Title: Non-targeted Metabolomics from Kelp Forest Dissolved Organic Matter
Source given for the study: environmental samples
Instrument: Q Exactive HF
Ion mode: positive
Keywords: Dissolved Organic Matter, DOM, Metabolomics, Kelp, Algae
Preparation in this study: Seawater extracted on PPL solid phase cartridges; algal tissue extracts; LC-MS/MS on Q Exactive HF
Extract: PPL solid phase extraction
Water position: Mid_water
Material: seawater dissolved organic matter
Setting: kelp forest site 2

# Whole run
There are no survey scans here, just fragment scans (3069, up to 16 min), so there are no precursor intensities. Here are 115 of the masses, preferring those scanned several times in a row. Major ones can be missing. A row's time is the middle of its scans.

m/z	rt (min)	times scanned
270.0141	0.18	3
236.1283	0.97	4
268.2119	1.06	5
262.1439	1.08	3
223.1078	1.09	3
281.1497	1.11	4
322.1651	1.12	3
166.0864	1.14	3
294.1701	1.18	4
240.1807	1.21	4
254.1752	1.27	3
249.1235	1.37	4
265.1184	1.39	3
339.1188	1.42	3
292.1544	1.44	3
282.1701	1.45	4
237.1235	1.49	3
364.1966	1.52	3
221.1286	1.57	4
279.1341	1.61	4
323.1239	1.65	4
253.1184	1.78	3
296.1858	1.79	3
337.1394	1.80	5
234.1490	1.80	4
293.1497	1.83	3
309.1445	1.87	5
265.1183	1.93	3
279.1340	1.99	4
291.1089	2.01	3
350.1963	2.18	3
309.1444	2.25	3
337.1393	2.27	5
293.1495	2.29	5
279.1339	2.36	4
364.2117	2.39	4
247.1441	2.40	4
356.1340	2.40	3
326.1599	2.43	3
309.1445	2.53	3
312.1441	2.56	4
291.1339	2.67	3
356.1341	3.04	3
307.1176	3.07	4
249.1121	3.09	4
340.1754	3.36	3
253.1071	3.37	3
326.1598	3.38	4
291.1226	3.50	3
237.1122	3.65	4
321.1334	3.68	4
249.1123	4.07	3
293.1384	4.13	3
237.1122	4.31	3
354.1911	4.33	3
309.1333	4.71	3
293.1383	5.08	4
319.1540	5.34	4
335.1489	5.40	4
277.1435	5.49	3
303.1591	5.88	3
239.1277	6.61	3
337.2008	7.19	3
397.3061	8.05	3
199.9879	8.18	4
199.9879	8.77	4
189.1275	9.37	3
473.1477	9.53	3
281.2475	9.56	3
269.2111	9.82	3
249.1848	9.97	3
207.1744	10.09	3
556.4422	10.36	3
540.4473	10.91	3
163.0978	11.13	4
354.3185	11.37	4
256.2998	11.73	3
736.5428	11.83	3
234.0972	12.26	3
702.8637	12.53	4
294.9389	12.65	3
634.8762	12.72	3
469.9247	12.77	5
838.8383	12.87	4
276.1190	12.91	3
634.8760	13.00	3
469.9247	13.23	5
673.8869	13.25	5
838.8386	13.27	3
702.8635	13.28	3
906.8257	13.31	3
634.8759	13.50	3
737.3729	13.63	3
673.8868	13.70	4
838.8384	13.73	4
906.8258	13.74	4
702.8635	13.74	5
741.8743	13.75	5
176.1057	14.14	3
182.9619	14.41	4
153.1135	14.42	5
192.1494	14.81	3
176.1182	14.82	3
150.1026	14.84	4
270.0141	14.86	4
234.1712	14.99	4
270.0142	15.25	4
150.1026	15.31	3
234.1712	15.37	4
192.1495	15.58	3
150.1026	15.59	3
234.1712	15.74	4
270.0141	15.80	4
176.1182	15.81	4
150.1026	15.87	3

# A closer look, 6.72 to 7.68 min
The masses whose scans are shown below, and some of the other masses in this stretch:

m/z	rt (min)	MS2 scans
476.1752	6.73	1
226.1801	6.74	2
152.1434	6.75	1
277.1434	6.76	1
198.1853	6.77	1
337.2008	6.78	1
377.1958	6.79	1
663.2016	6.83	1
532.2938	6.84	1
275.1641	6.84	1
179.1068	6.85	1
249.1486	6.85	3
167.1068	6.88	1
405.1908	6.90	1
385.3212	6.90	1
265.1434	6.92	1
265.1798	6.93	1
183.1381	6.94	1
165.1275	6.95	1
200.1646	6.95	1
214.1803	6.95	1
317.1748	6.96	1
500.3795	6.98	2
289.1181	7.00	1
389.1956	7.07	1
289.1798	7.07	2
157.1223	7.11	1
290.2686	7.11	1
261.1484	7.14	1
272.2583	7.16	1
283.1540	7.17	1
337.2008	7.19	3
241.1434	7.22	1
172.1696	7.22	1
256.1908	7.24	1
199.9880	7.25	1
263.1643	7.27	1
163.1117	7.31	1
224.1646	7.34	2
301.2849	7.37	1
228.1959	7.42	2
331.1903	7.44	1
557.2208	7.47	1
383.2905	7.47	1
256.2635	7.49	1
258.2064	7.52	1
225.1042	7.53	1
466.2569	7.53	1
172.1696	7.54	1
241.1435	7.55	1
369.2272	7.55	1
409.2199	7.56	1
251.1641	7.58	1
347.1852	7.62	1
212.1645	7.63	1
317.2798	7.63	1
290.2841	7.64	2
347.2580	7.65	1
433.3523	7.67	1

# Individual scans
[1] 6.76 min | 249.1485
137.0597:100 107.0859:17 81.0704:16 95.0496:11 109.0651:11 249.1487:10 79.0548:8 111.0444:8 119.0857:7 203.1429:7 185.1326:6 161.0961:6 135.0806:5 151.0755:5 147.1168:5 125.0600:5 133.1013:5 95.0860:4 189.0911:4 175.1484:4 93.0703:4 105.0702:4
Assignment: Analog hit: Isopetasol | CC(C)=C1CC2(C)C(=CC1=O)CCC(O)C2C | [M+H]+ | delta +13.9793 | +O -H2. Formula C15H20O3, [M+H]+. The scaffold is a hypothesis.
Assigned peaks: 249.1487 C15H21O3+ (precursor); 203.1429 C14H19O+; 189.0911 C12H13O2+; 175.1484 C13H19+; 161.0961 C11H13O+; 151.0755 C9H11O2+; 147.1168 C11H15+; 137.0597 C8H9O2+; 135.0806 C9H11O+; 133.1013 C10H13+; 125.0600 C7H9O2+; 119.0857 C9H11+; 111.0444 C6H7O2+; 109.0651 C7H9O+; 107.0859 C8H11+; 105.0702 C8H9+; 95.0860 C7H11+; 95.0496 C6H7O+; 93.0703 C7H9+; 81.0704 C6H9+; 79.0548 C6H7+

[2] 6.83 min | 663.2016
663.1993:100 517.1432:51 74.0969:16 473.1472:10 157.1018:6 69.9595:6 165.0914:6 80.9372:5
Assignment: By mass alone: 165.0914 C10H13O2+, 157.1018 C12H13+, 74.0969 C4H12N+.

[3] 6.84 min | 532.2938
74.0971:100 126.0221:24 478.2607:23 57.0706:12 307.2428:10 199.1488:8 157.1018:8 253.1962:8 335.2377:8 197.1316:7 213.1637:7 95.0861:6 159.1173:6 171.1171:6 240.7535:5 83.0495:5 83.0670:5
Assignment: Likely formula C26H45NO8S ([M+H]+, ion C26H46NO8S+). Estimated probability 0.97. Likely class: Steroids and steroid derivatives.
Assigned peaks: 335.2377 C24H31O+; 307.2428 C23H31+; 253.1962 C19H25+; 213.1637 C16H21+; 199.1488 C15H19+; 171.1171 C13H15+; 159.1173 C12H15+; 157.1018 C12H13+; 126.0221 C2H8NO3S+; 95.0861 C7H11+; 83.0495 C5H7O+; 74.0971 C4H12N+; 57.0706 C4H9+

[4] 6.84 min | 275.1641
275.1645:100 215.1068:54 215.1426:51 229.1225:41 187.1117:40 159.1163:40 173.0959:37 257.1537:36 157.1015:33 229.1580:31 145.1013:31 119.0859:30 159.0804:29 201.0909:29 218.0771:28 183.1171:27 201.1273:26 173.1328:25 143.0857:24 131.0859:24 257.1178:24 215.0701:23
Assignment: The ion is C17H23O3+. Estimated probability 1.00.
Assigned peaks: 275.1645 C17H23O3+ (precursor); 257.1537 C17H21O2+; 229.1225 C15H17O2+; 215.1068 C14H15O2+; 201.1273 C14H17O+; 201.0909 C13H13O2+; 187.1117 C13H15O+; 183.1171 C14H15+; 173.1328 C13H17+; 173.0959 C12H13O+; 159.0804 C11H11O+; 157.1015 C12H13+; 145.1013 C11H13+; 143.0857 C11H11+; 131.0859 C10H11+; 119.0859 C9H11+

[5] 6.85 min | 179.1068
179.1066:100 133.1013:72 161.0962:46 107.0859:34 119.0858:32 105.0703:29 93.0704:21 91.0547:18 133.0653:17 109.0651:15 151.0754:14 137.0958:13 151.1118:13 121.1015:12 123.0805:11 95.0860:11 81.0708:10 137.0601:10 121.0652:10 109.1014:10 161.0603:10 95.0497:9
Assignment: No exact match. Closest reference: Dihydrojasmonic Acid, CCCCCC1C(=O)CCC1CC(=O)O ([M+H-2H2O]+ 177.1274), shifted by +1.9793 (+O -CH2). Ion formula C11H15O2+. The formula is firmer than the structure.
Assigned peaks: 179.1066 C11H15O2+ (precursor); 161.0962 C11H13O+; 151.1118 C10H15O+; 151.0754 C9H11O2+; 137.0958 C9H13O+; 137.0601 C8H9O2+; 133.1013 C10H13+; 133.0653 C9H9O+; 123.0805 C8H11O+; 121.1015 C9H13+; 121.0652 C8H9O+; 119.0858 C9H11+; 109.1014 C8H13+; 109.0651 C7H9O+; 107.0859 C8H11+; 105.0703 C8H9+; 95.0860 C7H11+; 95.0497 C6H7O+; 93.0704 C7H9+; 91.0547 C7H7+; 81.0708 C6H9+

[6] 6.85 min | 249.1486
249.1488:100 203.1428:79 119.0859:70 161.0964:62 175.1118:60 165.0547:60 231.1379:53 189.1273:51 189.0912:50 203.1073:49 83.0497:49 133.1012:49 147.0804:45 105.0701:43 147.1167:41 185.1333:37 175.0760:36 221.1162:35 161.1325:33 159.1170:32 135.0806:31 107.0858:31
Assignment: Likely formula C15H20O3 ([M+H]+, ion C15H21O3+). Estimated probability 0.97.
Assigned peaks: 249.1488 C15H21O3+ (precursor); 231.1379 C15H19O2+; 203.1428 C14H19O+; 203.1073 C13H15O2+; 189.1273 C13H17O+; 189.0912 C12H13O2+; 185.1333 C14H17+; 175.1118 C12H15O+; 175.0760 C11H11O2+; 165.0547 C9H9O3+; 161.1325 C12H17+; 161.0964 C11H13O+; 159.1170 C12H15+; 147.1167 C11H15+; 147.0804 C10H11O+; 135.0806 C9H11O+; 133.1012 C10H13+; 119.0859 C9H11+; 107.0858 C8H11+; 105.0701 C8H9+; 83.0497 C5H7O+

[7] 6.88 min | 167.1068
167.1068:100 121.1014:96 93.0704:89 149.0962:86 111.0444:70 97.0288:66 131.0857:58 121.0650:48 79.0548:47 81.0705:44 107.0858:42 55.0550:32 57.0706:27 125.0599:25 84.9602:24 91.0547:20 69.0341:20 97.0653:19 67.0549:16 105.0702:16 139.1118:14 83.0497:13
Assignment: The ion is C10H15O2+. Estimated probability 0.99.
Assigned peaks: 167.1068 C10H15O2+ (precursor); 149.0962 C10H13O+; 139.1118 C9H15O+; 131.0857 C10H11+; 125.0599 C7H9O2+; 121.1014 C9H13+; 121.0650 C8H9O+; 111.0444 C6H7O2+; 107.0858 C8H11+; 105.0702 C8H9+; 97.0653 C6H9O+; 97.0288 C5H5O2+; 93.0704 C7H9+; 91.0547 C7H7+; 83.0497 C5H7O+; 81.0705 C6H9+; 79.0548 C6H7+; 69.0341 C4H5O+; 67.0549 C5H7+; 57.0706 C4H9+; 55.0550 C4H7+

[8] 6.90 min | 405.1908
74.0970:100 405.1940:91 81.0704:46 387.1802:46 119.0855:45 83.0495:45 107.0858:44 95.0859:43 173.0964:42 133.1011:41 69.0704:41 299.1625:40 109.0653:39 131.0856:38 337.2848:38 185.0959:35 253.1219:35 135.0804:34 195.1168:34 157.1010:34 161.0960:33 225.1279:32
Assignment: Likely formula C22H28O7 ([M+H]+, ion C22H29O7+). Estimated probability 0.92.
Assigned peaks: 405.1940 C22H29O7+ (precursor); 387.1802 C22H27O6+; 225.1279 C16H17O+; 195.1168 C15H15+; 185.0959 C13H13O+; 173.0964 C12H13O+; 161.0960 C11H13O+; 157.1010 C12H13+; 135.0804 C9H11O+; 133.1011 C10H13+; 131.0856 C10H11+; 119.0855 C9H11+; 109.0653 C7H9O+; 107.0858 C8H11+; 95.0859 C7H11+; 83.0495 C5H7O+; 81.0704 C6H9+; 69.0704 C5H9+

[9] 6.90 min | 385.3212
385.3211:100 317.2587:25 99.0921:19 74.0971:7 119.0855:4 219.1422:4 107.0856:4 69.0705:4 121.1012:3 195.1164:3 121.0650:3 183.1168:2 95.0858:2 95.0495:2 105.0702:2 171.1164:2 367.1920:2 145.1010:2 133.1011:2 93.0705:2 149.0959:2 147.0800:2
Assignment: Precursor loses C5H8 to 317.2587. By mass alone: 133.1011 C10H13+, 121.1012 C9H13+, 121.0650 C8H9O+, 119.0855 C9H11+, 107.0856 C8H11+, 105.0702 C8H9+, 99.0921 C5H11N2+, 95.0858 C7H11+, 95.0495 C6H7O+, 93.0705 C7H9+, 74.0971 C4H12N+, 69.0705 C5H9+.

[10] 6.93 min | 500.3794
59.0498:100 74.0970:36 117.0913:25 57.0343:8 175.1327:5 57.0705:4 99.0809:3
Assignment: The ion is C24H54NO9+. Estimated probability 0.97. Likely class: Organooxygen compounds.
Assigned peaks: 175.1327 C9H19O3+; 117.0913 C6H13O2+; 59.0498 C3H7O+; 57.0343 C3H5O+

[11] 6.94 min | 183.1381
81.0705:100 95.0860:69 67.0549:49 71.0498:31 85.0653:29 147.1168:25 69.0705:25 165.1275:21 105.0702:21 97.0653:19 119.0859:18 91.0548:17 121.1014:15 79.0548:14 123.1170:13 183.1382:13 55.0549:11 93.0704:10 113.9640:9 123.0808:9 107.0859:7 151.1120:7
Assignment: Likely formula C11H18O2 ([M+H]+, ion C11H19O2+). Estimated probability 0.74.
Assigned peaks: 183.1382 C11H19O2+ (precursor); 165.1275 C11H17O+; 151.1120 C10H15O+; 147.1168 C11H15+; 123.1170 C9H15+; 123.0808 C8H11O+; 121.1014 C9H13+; 119.0859 C9H11+; 107.0859 C8H11+; 105.0702 C8H9+; 97.0653 C6H9O+; 95.0860 C7H11+; 93.0704 C7H9+; 91.0548 C7H7+; 85.0653 C5H9O+; 81.0705 C6H9+; 79.0548 C6H7+; 71.0498 C4H7O+; 69.0705 C5H9+; 67.0549 C5H7+; 55.0549 C4H7+

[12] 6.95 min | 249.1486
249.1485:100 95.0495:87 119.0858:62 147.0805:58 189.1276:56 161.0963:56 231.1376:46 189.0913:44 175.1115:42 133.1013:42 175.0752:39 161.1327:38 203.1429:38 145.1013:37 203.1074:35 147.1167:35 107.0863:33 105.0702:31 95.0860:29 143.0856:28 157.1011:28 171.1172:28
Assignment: Likely formula C15H20O3 ([M+H]+, ion C15H21O3+). Estimated probability 0.79.
Assigned peaks: 249.1485 C15H21O3+ (precursor); 231.1376 C15H19O2+; 203.1429 C14H19O+; 203.1074 C13H15O2+; 189.1276 C13H17O+; 189.0913 C12H13O2+; 175.1115 C12H15O+; 175.0752 C11H11O2+; 171.1172 C13H15+; 161.1327 C12H17+; 161.0963 C11H13O+; 157.1011 C12H13+; 147.1167 C11H15+; 147.0805 C10H11O+; 145.1013 C11H13+; 143.0856 C11H11+; 133.1013 C10H13+; 119.0858 C9H11+; 107.0863 C8H11+; 105.0702 C8H9+; 95.0860 C7H11+; 95.0495 C6H7O+

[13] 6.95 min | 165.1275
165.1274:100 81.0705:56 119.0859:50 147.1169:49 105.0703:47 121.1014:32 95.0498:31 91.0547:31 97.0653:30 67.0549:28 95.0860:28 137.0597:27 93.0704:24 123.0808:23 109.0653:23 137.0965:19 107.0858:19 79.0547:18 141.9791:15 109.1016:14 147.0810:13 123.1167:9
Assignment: Comes out with scan 11, and the two masses fit one molecule, C11H18O2, as [M+H]+ there and [M+H-H2O]+ here. The ion is then C11H17O+.
Assigned peaks: 165.1274 C11H17O+ (precursor); 147.1169 C11H15+; 137.0965 C9H13O+; 123.1167 C9H15+; 123.0808 C8H11O+; 121.1014 C9H13+; 119.0859 C9H11+; 109.1016 C8H13+; 109.0653 C7H9O+; 107.0858 C8H11+; 105.0703 C8H9+; 97.0653 C6H9O+; 95.0860 C7H11+; 95.0498 C6H7O+; 93.0704 C7H9+; 91.0547 C7H7+; 81.0705 C6H9+; 79.0547 C6H7+; 67.0549 C5H7+

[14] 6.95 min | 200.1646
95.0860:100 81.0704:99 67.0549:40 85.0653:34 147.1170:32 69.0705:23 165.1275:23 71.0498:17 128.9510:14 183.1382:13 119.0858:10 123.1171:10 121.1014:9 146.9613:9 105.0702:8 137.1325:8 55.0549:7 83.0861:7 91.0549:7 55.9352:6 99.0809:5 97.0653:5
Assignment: Appears at about the same time as scan 11, and together they fit one molecule, C11H18O2, as [M+H]+ there and [M+NH4]+ here. That would make the ion C11H22NO2+.
Assigned peaks: 183.1382 C11H19O2+; 165.1275 C11H17O+; 147.1170 C11H15+; 137.1325 C10H17+; 123.1171 C9H15+; 121.1014 C9H13+; 119.0858 C9H11+; 105.0702 C8H9+; 99.0809 C6H11O+; 97.0653 C6H9O+; 95.0860 C7H11+; 91.0549 C7H7+; 85.0653 C5H9O+; 83.0861 C6H11+; 81.0704 C6H9+; 71.0498 C4H7O+; 69.0705 C5H9+; 67.0549 C5H7+; 55.0549 C4H7+

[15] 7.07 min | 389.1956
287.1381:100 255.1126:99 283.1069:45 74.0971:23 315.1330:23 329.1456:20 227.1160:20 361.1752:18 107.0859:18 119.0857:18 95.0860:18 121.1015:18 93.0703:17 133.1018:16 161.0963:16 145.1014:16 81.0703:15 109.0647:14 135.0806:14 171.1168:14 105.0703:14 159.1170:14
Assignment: Likely formula C22H28O6 ([M+H]+, ion C22H29O6+).

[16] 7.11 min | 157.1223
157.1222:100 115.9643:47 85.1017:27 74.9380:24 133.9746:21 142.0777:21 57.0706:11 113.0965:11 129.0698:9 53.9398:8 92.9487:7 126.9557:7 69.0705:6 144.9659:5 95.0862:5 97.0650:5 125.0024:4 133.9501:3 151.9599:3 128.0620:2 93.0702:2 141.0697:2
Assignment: The ion is C9H17O2+.

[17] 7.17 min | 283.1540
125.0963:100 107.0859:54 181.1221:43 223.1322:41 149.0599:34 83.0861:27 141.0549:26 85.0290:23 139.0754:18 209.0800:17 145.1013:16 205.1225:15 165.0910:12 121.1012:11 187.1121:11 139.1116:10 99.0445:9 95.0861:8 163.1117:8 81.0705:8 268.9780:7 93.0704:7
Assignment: Likely formula C15H22O5 ([M+H]+, ion C15H23O5+). Estimated probability 0.88.
Assigned peaks: 205.1225 C13H17O2+; 187.1121 C13H15O+; 181.1221 C11H17O2+; 165.0910 C10H13O2+; 163.1117 C11H15O+; 149.0599 C9H9O2+; 145.1013 C11H13+; 141.0549 C7H9O3+; 139.1116 C9H15O+; 139.0754 C8H11O2+; 125.0963 C8H13O+; 121.1012 C9H13+; 107.0859 C8H11+; 99.0445 C5H7O2+; 95.0861 C7H11+; 93.0704 C7H9+; 85.0290 C4H5O2+; 83.0861 C6H11+; 81.0705 C6H9+

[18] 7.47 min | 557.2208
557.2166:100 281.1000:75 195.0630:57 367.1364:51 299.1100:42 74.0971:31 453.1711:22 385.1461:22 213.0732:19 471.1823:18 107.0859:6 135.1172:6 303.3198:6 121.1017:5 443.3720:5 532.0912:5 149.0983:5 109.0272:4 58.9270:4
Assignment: By mass alone: 135.1172 C10H15+, 121.1017 C9H13+, 107.0859 C8H11+, 74.0971 C4H12N+.

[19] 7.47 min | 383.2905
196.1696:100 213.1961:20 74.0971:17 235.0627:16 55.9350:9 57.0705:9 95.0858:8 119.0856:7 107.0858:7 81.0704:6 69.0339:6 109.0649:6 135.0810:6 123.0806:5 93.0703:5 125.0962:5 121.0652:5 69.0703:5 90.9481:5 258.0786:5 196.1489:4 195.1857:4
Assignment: Tentative composition C21H39N2O4+. Estimated probability 0.67.
Assigned peaks: 213.1961 C12H25N2O+; 196.1696 C12H22NO+; 195.1857 C12H23N2+; 135.0810 C9H11O+; 125.0962 C8H13O+; 123.0806 C8H11O+; 121.0652 C8H9O+; 119.0856 C9H11+; 109.0649 C7H9O+; 107.0858 C8H11+; 95.0858 C7H11+; 93.0703 C7H9+; 81.0704 C6H9+; 74.0971 C4H12N+; 69.0703 C5H9+; 69.0339 C4H5O+; 57.0705 C4H9+

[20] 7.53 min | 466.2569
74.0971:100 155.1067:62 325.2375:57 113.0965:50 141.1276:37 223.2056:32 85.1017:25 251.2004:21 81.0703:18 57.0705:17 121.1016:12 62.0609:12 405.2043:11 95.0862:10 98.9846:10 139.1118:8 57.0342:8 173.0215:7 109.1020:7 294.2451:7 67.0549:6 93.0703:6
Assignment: Likely the lipid PE 16:1 (C21H40NO8P, [M+H]+). Estimated probability 0.73.
Assigned peaks: 405.2043 C19H34O7P+; 325.2375 C19H33O4+; 251.2004 C16H27O2+; 223.2056 C15H27O+; 173.0215 C3H10O6P+; 155.1067 C9H15O2+; 141.1276 C9H17O+; 139.1118 C9H15O+; 121.1016 C9H13+; 113.0965 C7H13O+; 109.1020 C8H13+; 98.9846 H4O4P+; 95.0862 C7H11+; 93.0703 C7H9+; 85.1017 C6H13+; 81.0703 C6H9+; 74.0971 C4H12N+; 67.0549 C5H7+; 62.0609 C2H8NO+; 57.0705 C4H9+; 57.0342 C3H5O+

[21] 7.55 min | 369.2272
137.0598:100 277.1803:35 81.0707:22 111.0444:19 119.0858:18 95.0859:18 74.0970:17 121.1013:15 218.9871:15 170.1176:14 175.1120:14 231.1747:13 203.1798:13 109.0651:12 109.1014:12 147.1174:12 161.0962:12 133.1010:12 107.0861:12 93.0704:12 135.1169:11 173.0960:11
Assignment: Likely formula C20H32O6 ([M+H]+, ion C20H33O6+). Estimated probability 0.78.
Assigned peaks: 277.1803 C17H25O3+; 231.1747 C16H23O+; 203.1798 C15H23+; 175.1120 C12H15O+; 173.0960 C12H13O+; 161.0962 C11H13O+; 147.1174 C11H15+; 137.0598 C8H9O2+; 135.1169 C10H15+; 133.1010 C10H13+; 121.1013 C9H13+; 119.0858 C9H11+; 111.0444 C6H7O2+; 109.1014 C8H13+; 109.0651 C7H9O+; 107.0861 C8H11+; 95.0859 C7H11+; 93.0704 C7H9+; 81.0707 C6H9+

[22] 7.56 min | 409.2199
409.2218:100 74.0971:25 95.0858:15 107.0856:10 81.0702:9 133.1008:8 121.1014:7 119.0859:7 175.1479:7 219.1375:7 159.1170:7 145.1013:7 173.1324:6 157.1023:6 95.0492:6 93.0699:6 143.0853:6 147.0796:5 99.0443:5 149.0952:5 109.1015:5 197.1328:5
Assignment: Tentative composition C20H34NaO7+. The call may need more than this one scan. Estimated probability 0.51.
Assigned peaks: 409.2218 C20H34NaO7+ (precursor); 197.1328 C15H17+; 175.1479 C13H19+; 173.1324 C13H17+; 159.1170 C12H15+; 157.1023 C12H13+; 145.1013 C11H13+; 143.0853 C11H11+; 133.1008 C10H13+; 121.1014 C9H13+; 119.0859 C9H11+; 109.1015 C8H13+; 107.0856 C8H11+; 99.0443 C5H7O2+; 95.0858 C7H11+; 95.0492 C6H7O+; 93.0699 C7H9+; 81.0702 C6H9+

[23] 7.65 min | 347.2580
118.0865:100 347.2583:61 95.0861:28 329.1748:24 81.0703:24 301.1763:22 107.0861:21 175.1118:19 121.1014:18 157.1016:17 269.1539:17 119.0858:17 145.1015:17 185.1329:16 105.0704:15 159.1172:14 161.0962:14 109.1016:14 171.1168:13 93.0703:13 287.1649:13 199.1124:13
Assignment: Tentative composition C22H35O3+. Estimated probability 0.82.
Assigned peaks: 347.2583 C22H35O3+ (precursor); 185.1329 C14H17+; 175.1118 C12H15O+; 171.1168 C13H15+; 161.0962 C11H13O+; 159.1172 C12H15+; 157.1016 C12H13+; 145.1015 C11H13+; 121.1014 C9H13+; 119.0858 C9H11+; 109.1016 C8H13+; 107.0861 C8H11+; 105.0704 C8H9+; 95.0861 C7H11+; 93.0703 C7H9+; 81.0703 C6H9+

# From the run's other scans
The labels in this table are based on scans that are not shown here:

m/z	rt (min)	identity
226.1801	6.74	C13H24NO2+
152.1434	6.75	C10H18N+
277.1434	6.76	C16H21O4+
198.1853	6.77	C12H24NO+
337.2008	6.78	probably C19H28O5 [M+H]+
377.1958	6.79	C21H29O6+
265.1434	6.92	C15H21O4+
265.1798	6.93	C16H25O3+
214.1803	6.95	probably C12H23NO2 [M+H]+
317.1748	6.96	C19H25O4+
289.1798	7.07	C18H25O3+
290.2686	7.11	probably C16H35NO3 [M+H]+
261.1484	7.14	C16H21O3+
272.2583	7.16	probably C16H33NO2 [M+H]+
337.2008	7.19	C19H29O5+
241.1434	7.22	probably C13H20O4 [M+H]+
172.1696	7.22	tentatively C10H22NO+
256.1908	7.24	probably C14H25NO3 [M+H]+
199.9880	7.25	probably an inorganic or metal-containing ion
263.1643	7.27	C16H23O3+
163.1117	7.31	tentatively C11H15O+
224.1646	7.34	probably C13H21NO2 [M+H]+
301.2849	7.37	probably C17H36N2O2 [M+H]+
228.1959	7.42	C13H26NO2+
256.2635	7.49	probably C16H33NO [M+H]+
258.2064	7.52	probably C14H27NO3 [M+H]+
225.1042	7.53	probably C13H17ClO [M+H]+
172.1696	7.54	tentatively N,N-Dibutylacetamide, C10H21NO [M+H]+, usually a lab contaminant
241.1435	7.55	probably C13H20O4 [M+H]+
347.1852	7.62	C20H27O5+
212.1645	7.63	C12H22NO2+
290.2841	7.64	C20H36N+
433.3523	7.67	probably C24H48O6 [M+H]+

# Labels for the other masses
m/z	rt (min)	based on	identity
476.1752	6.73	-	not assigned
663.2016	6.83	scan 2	not assigned
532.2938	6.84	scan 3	probably C26H45NO8S [M+H]+
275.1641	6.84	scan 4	C17H23O3+
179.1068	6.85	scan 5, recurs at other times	C11H15O2+ (perhaps background, or a peak's tail)
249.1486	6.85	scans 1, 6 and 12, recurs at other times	probably C15H20O3 [M+H]+ (perhaps background, or a peak's tail)
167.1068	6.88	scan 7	C10H15O2+
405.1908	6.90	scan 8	probably C22H28O7 [M+H]+
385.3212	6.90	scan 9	not assigned
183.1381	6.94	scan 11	probably C11H18O2 [M+H]+
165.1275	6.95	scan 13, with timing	probably [M+H-H2O]+ of the molecule that gives 183.1381 (C11H18O2)
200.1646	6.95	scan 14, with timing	probably [M+NH4]+ of the molecule that gives 183.1381 (C11H18O2)
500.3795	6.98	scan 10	C24H54NO9+
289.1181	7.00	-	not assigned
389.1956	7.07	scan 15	probably C22H28O6 [M+H]+
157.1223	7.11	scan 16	probably C9H17O2+
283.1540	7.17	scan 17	probably C15H22O5 [M+H]+
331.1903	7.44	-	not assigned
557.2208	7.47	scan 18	not assigned
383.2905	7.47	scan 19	tentatively C21H39N2O4+
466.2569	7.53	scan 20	likely PE 16:1, C21H40NO8P [M+H]+
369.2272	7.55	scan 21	probably C20H32O6 [M+H]+
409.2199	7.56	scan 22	tentatively C20H34NaO7+
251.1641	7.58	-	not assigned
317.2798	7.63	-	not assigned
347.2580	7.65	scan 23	tentatively C22H35O3+

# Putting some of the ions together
- At 6.94 min, 3 masses probably come from one molecule, C11H18O2: 183.1381 [M+H]+, 200.1646 [M+NH4]+ and 165.1275 [M+H-H2O]+.